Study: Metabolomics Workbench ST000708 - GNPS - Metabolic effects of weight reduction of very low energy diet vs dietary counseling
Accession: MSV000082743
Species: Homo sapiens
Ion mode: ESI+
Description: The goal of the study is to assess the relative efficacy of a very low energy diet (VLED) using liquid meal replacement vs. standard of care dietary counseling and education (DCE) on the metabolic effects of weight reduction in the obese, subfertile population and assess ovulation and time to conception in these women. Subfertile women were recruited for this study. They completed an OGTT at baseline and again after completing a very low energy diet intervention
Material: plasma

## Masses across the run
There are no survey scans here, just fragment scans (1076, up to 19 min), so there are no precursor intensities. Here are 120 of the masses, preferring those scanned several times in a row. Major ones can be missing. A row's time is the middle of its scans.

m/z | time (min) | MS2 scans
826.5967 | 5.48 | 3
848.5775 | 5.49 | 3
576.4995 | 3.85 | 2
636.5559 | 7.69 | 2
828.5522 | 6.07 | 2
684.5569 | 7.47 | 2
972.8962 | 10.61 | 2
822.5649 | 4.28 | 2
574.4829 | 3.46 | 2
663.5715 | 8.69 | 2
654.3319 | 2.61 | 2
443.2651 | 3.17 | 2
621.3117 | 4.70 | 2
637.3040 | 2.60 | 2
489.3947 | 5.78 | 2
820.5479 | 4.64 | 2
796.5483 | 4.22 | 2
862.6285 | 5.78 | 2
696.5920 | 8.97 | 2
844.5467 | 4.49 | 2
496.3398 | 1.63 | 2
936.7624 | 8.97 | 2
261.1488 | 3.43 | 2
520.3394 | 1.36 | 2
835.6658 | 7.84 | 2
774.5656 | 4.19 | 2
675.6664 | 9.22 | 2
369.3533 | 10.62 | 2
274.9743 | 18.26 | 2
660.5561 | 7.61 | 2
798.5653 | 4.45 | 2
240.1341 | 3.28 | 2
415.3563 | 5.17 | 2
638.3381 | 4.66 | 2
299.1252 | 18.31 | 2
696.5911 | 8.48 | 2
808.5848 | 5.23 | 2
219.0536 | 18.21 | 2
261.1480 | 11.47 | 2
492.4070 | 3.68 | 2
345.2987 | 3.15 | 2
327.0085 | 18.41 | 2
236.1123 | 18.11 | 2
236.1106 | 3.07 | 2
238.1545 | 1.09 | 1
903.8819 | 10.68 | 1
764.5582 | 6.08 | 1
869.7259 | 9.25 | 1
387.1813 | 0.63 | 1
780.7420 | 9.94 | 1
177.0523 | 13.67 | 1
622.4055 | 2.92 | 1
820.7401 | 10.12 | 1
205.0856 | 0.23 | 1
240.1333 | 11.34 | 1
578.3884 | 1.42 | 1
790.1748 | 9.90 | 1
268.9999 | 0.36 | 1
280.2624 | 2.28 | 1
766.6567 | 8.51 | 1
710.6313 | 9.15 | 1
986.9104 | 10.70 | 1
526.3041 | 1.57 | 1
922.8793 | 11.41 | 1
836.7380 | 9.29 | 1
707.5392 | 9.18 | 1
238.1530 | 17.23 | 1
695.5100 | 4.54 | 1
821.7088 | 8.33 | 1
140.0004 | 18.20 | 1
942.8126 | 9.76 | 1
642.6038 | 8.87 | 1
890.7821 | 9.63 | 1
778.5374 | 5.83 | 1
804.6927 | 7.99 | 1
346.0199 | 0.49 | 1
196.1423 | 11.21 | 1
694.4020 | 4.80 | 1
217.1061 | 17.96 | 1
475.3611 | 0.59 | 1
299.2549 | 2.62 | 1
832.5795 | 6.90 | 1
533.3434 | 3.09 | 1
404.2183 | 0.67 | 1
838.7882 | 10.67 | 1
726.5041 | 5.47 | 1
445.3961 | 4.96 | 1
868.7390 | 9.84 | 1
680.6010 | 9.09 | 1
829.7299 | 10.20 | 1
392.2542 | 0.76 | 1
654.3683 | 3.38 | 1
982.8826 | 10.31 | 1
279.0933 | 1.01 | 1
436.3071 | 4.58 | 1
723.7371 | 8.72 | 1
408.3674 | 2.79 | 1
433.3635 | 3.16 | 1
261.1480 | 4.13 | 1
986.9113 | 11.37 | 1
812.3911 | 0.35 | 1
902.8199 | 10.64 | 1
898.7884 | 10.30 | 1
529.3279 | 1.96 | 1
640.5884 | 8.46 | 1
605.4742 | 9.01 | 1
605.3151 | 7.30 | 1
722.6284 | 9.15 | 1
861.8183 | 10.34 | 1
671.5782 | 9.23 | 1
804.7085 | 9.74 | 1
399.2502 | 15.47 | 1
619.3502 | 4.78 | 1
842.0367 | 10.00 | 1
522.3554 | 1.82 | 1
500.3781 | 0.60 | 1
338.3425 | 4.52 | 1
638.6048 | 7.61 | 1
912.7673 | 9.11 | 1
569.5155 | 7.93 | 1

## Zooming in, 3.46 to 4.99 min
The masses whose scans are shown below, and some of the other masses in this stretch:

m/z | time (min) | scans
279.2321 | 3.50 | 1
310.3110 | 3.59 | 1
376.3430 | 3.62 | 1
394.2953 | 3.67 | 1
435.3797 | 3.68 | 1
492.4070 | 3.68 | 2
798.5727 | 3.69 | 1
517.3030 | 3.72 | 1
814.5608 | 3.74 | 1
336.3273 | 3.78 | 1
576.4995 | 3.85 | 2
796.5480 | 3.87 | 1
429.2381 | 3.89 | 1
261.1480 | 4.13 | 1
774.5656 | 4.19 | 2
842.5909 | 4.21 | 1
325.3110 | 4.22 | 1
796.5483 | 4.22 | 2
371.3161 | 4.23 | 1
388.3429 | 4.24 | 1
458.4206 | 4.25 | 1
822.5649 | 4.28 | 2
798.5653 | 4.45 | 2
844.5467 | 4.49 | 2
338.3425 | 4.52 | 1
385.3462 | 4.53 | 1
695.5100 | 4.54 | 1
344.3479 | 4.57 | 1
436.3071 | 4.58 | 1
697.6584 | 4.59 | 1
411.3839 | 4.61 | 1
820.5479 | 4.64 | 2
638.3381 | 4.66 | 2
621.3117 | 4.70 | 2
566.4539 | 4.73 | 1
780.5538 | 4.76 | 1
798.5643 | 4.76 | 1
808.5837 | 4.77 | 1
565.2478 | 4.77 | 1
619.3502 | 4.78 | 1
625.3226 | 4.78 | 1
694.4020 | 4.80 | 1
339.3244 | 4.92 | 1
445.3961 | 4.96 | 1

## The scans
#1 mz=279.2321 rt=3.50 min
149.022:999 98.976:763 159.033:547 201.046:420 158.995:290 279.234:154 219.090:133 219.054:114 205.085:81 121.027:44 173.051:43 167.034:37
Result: Ion formula probably C18H31O2+. The call may need more than this one scan. Much of the strong signal is not assigned to this ion.

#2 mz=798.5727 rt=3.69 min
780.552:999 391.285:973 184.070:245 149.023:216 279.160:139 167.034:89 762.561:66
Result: A weak lead: PC 36:4;O, C44H80NO9P, [M+H]+. This scan alone may not settle the call.
Fragment ions: m/z 149.023 C8H5O3+; m/z 167.034 C8H7O4+; m/z 279.160 C16H23O4+; m/z 780.552 C44H79NO8P+

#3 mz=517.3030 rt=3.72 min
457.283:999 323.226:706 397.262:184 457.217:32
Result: Candidate ion formulas, none certain: C25H46N2O7P+ 0.13. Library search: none.

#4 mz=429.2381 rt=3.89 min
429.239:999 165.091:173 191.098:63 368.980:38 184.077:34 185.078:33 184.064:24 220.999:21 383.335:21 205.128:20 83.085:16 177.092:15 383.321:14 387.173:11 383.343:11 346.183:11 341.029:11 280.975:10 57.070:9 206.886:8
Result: Small ions: 83.085 C6H11+, 57.070 C4H9+. No formula scored well. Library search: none.

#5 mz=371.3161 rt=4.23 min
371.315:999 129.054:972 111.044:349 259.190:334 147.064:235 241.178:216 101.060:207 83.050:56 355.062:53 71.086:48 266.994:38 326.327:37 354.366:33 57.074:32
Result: C22H42O4, seen as [M+H]+. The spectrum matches Di(2-ethylhexyl) adipate, O(CC(CC)CCCC)C(=O)CCCCC(=O)OCC(CC)CCCC (MSI level 2). Regioisomers cannot be ruled out by MS2.
Fragment ions: m/z 71.086 C5H11+; m/z 83.050 C5H7O+; m/z 101.060 C5H9O2+; m/z 111.044 C6H7O2+; m/z 129.054 C6H9O3+; m/z 147.064 C6H11O4+; m/z 241.178 C14H25O3+ (*C(=O)CCCCC(=O)OCC(CC)CCCC); m/z 259.190 C14H27O4+ (*OC(=O)CCCCC(=O)OCC(CC)CCCC); m/z 371.315 C22H43O4+ (precursor)

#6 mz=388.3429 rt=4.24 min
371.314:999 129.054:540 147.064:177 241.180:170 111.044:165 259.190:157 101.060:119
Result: Elutes with scan 5, and the two masses fit one molecule, C22H42O4, as [M+H]+ there and [M+NH4]+ here. So this ion is probably C22H46NO4+.
Fragment ions: m/z 101.060 C5H9O2+; m/z 111.044 C6H7O2+; m/z 129.054 C6H9O3+; m/z 147.064 C6H11O4+; m/z 259.190 C14H27O4+; m/z 371.314 C22H43O4+

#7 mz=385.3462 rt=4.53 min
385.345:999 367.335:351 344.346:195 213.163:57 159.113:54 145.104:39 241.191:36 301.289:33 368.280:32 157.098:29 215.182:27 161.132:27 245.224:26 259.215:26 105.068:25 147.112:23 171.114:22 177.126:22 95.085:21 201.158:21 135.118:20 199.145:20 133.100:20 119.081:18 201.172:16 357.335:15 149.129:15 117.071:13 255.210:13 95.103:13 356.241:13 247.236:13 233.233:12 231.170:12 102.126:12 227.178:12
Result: Ion formula C27H45O+; adduct and structure open.
Candidates, with the chance of each: Vitamin D3, C=C1CCC(O)CC1=CC=C1CCCC2(C)C1CCC2C(C)CCCC(C)C as [M+H]+ (4%); Previtamin D3, CC1=C(C=CC2=CCCC3(C)C2CCC3C(C)CCCC(C)C)CC(O)CC1 as [M+H]+ (4%); 7alpha-Hydroxycholesterol, CC(C)CCCC(C)C1CCC2C3C(O)C=C4CC(O)CCC4(C)C3CCC12C as [M+H-H2O]+ (3%); other (89%)
Fragment ions: m/z 95.085 C7H11+; m/z 133.100 C10H13+; m/z 161.132 C12H17+; m/z 177.126 C12H17O+; m/z 213.163 C16H21+; m/z 245.224 C18H29+; m/z 301.289 C22H37+; m/z 367.335 C27H43+; m/z 385.345 C27H45O+ (precursor)

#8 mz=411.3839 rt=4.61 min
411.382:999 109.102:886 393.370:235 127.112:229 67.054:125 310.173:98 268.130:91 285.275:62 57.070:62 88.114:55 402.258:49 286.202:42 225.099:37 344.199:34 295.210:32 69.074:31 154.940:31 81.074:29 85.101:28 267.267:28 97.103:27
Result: Ion formula C26H51O3+; adduct and structure open.
Fragment ions: m/z 57.070 C4H9+; m/z 67.054 C5H7+; m/z 109.102 C8H13+; m/z 127.112 C8H15O+; m/z 393.370 C26H49O2+; m/z 411.382 C26H51O3+ (precursor)

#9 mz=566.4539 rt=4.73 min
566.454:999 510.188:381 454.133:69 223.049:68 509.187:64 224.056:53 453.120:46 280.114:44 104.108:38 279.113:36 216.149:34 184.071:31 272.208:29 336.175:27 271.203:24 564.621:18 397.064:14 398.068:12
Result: Ion formula probably C30H65NO6P+.

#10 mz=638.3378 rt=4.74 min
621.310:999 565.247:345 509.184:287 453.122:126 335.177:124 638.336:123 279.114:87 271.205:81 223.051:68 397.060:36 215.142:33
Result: Ion formula probably C33H54NO7P2+.
Candidates for C33H50O7P2 [M+NH4]+, with the chance of each: CC(C)(C)c1ccc(OP2OCC3(CO2)COP(=O)(Oc2ccc(C(C)(C)C)cc2C(C)(C)C)OC3)c(C(C)(C)C)c1 (39%); other (61%)
Fragment ions: m/z 223.051 C11H12O3P+; m/z 271.205 C19H27O+; m/z 279.114 C15H20O3P+; m/z 453.122 C21H27O7P2+; m/z 509.184 C25H35O7P2+; m/z 565.247 C29H43O7P2+; m/z 621.310 C33H51O7P2+; m/z 638.336 C33H54NO7P2+ (precursor)

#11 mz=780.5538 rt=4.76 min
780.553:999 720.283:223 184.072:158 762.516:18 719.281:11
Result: Ion formula C44H79NO8P+; adduct and structure open.

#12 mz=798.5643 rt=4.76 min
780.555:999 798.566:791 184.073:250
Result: C44H81NO9P+; most likely C44H80NO9P as [M+H]+. No structure assigned.
Fragment ions: m/z 184.073 C5H15NO4P+; m/z 780.555 C44H79NO8P+; m/z 798.566 C44H81NO9P+ (precursor)

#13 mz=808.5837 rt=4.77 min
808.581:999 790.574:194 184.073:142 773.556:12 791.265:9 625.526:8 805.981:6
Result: Lipid: PC 38:5 (C46H82NO8P, [M+H]+).
Fragment ions: m/z 184.073 C5H15NO4P+; m/z 790.574 C46H81NO7P+; m/z 808.581 C46H83NO8P+ (precursor)

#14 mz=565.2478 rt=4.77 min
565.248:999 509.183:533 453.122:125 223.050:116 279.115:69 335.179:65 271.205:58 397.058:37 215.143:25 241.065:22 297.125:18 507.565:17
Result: Ion formula probably C29H43O7P2+.
Fragment ions: m/z 215.143 C15H19O+; m/z 271.205 C19H27O+; m/z 397.058 C17H19O7P2+; m/z 453.122 C21H27O7P2+; m/z 509.183 C25H35O7P2+; m/z 565.248 C29H43O7P2+ (precursor)

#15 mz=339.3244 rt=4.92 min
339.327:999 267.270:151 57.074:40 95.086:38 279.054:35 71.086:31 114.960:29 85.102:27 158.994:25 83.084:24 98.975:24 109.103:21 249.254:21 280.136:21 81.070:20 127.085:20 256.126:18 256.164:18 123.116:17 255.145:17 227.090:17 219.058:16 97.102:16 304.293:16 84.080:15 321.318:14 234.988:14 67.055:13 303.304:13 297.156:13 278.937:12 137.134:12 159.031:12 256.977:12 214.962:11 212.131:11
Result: Small ions: 95.086 C7H11+, 85.102 C6H13+, 84.080 C5H10N+, 83.084 C6H11+, 81.070 C6H9+, 71.086 C5H11+, 67.055 C5H7+. No formula scored well. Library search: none.

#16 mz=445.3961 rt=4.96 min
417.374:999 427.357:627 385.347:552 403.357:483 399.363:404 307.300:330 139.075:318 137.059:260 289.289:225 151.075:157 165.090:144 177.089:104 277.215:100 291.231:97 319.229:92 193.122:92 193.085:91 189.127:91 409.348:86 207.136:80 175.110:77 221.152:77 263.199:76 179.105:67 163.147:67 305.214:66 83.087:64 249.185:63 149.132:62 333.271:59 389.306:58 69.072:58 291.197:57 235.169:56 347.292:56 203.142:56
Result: Small ions: 163.147 C12H19+, 149.132 C11H17+. No formula scored well. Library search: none.

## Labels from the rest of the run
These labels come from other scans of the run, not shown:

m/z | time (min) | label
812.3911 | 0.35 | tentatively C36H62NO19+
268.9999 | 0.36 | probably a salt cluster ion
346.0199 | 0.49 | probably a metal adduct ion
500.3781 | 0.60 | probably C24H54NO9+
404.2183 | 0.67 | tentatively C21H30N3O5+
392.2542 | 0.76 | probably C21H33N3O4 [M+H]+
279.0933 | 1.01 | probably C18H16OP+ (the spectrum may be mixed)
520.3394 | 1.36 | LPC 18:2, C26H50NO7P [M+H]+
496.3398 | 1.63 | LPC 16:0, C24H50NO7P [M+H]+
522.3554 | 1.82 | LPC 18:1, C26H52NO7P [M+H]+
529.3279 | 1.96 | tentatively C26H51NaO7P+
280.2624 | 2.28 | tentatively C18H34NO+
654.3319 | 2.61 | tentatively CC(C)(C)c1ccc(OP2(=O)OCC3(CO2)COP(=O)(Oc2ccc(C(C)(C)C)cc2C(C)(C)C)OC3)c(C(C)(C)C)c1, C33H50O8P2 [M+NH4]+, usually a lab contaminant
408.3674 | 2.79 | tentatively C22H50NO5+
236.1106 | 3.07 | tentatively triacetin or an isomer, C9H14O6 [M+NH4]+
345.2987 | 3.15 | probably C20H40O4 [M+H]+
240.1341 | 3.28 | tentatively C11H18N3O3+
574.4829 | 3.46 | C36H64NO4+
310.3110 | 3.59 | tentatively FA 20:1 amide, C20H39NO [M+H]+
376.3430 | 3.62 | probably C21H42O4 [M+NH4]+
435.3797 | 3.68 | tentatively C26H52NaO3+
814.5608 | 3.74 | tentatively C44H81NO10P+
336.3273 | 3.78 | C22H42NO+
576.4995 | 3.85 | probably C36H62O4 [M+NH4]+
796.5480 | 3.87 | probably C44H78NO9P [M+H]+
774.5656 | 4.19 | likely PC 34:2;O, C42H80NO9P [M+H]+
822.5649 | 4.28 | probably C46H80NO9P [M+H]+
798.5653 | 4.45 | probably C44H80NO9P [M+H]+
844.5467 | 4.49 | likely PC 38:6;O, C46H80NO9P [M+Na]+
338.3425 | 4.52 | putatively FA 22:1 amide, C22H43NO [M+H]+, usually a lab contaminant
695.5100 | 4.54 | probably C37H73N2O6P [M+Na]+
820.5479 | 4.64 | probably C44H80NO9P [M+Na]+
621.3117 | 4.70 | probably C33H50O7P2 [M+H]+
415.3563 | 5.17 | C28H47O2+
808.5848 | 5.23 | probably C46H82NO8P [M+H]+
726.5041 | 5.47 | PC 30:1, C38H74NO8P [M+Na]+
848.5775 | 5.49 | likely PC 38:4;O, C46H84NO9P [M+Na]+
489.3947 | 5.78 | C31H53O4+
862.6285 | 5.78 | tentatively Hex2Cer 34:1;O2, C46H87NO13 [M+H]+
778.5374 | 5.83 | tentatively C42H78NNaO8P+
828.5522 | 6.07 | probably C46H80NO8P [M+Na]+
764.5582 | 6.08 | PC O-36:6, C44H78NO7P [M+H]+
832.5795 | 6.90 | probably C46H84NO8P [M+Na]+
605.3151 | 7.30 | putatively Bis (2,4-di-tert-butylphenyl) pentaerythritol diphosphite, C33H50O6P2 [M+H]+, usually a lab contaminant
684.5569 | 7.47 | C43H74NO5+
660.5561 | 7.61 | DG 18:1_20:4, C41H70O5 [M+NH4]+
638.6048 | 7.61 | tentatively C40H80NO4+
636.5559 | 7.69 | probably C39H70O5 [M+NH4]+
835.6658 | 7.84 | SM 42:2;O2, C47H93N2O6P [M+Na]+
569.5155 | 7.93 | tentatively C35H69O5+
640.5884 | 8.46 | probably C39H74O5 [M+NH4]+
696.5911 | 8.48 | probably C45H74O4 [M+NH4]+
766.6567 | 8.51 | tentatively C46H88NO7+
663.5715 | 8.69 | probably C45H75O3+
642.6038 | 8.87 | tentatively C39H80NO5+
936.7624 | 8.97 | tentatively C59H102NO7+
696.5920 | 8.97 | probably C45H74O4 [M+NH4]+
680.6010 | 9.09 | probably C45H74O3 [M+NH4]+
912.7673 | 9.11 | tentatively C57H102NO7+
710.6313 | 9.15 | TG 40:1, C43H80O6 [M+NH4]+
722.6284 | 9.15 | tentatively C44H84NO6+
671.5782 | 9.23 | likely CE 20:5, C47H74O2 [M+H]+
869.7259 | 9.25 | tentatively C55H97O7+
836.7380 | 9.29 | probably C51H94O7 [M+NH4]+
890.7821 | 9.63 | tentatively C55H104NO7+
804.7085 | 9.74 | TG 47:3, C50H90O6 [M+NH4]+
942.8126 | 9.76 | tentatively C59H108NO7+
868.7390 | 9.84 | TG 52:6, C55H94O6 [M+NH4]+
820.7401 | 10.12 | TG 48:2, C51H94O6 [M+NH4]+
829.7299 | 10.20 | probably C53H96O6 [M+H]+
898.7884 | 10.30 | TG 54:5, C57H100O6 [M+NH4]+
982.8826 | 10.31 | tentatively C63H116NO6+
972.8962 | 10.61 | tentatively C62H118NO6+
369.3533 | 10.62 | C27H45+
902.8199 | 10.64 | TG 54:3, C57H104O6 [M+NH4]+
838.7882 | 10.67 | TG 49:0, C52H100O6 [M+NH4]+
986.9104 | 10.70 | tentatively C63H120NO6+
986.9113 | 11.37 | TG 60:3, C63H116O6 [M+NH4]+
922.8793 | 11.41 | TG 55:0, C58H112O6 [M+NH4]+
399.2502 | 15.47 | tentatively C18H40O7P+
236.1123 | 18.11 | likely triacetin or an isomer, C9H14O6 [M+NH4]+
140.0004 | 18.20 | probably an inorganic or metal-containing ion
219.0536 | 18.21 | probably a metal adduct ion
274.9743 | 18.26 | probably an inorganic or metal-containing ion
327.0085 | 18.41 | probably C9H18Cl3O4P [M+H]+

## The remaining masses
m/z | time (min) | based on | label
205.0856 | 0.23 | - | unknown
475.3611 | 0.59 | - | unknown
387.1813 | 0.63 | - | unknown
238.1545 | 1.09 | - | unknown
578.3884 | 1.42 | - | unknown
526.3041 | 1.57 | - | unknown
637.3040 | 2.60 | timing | probably [M+H]+ of the molecule that gives 654.3319 (C33H50O8P2), usually a lab contaminant
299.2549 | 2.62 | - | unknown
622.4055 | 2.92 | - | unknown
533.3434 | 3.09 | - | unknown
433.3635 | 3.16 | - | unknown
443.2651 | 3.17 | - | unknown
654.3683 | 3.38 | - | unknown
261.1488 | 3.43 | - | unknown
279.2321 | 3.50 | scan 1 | tentatively C18H31O2+ (the spectrum may be mixed)
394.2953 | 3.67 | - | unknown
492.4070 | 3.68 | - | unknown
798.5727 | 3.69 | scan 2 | tentatively PC 36:4;O, C44H80NO9P [M+H]+
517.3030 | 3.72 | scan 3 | unknown
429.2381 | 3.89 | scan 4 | unknown
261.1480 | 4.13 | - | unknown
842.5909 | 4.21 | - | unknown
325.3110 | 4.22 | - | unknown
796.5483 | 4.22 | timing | probably [M+Na]+ of the molecule that gives 774.5656 (likely PC 34:2;O)
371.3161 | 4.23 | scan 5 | putatively Di(2-ethylhexyl) adipate, C22H42O4 [M+H]+, usually a lab contaminant
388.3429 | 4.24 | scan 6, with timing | probably [M+NH4]+ of the molecule that gives 371.3161 (putatively Di(2-ethylhexyl) adipate), usually a lab contaminant
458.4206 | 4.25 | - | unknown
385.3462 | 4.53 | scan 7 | C27H45O+
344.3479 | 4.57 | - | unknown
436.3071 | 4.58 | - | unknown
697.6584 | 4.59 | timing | probably [2M+Na]+ of the molecule that gives 338.3425 (putatively FA 22:1 amide), usually a lab contaminant
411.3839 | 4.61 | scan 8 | C26H51O3+
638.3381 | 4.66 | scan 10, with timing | probably [M+NH4]+ of the molecule that gives 621.3117 (C33H50O7P2)
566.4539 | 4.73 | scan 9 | tentatively C30H65NO6P+
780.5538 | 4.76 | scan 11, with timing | probably [M+H-H2O]+ of the molecule that gives 798.5643 (C44H80NO9P)
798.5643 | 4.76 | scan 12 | probably C44H80NO9P [M+H]+
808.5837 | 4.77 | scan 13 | PC 38:5, C46H82NO8P [M+H]+
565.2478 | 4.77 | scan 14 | tentatively C29H43O7P2+
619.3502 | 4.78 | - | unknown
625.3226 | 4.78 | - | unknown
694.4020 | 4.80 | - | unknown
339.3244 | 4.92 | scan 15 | unknown
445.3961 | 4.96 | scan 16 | unknown
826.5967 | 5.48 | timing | probably [M+H]+ of the molecule that gives 848.5775 (likely PC 38:4;O)
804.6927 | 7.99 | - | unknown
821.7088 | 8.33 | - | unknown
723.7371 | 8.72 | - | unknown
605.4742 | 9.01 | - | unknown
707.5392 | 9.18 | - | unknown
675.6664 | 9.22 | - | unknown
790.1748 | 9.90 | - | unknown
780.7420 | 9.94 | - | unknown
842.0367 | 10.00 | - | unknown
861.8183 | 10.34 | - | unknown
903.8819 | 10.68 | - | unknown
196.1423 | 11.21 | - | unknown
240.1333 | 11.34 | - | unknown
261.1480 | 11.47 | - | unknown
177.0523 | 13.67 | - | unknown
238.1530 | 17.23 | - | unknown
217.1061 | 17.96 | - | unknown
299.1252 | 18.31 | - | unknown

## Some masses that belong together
- At 2.61 min, 2 masses probably come from one molecule, tentatively CC(C)(C)c1ccc(OP2(=O)OCC3(CO2)COP(=O)(Oc2ccc(C(C)(C)C)cc2C(C)(C)C)OC3)c(C(C)(C)C)c1 (C33H50O8P2), usually a lab contaminant: 654.3319 [M+NH4]+ and 637.3040 [M+H]+.
- At 4.19 min, 2 masses probably come from one molecule, likely PC 34:2;O (C42H80NO9P): 774.5656 [M+H]+ and 796.5483 [M+Na]+.
- At 4.23 min, 2 masses probably come from one molecule, putatively Di(2-ethylhexyl) adipate (C22H42O4), usually a lab contaminant: 371.3161 [M+H]+ and 388.3429 [M+NH4]+.
- At 4.52 min, 2 masses probably come from one molecule, putatively FA 22:1 amide (C22H43NO), usually a lab contaminant: 338.3425 [M+H]+ and 697.6584 [2M+Na]+.
- At 4.70 min, 2 masses probably come from one molecule, C33H50O7P2: 621.3117 [M+H]+ and 638.3381 [M+NH4]+.
- At 4.76 min, 2 masses probably come from one molecule, C44H80NO9P: 798.5643 [M+H]+ and 780.5538 [M+H-H2O]+.
- At 5.49 min, 2 masses probably come from one molecule, likely PC 38:4;O (C46H84NO9P): 848.5775 [M+Na]+ and 826.5967 [M+H]+.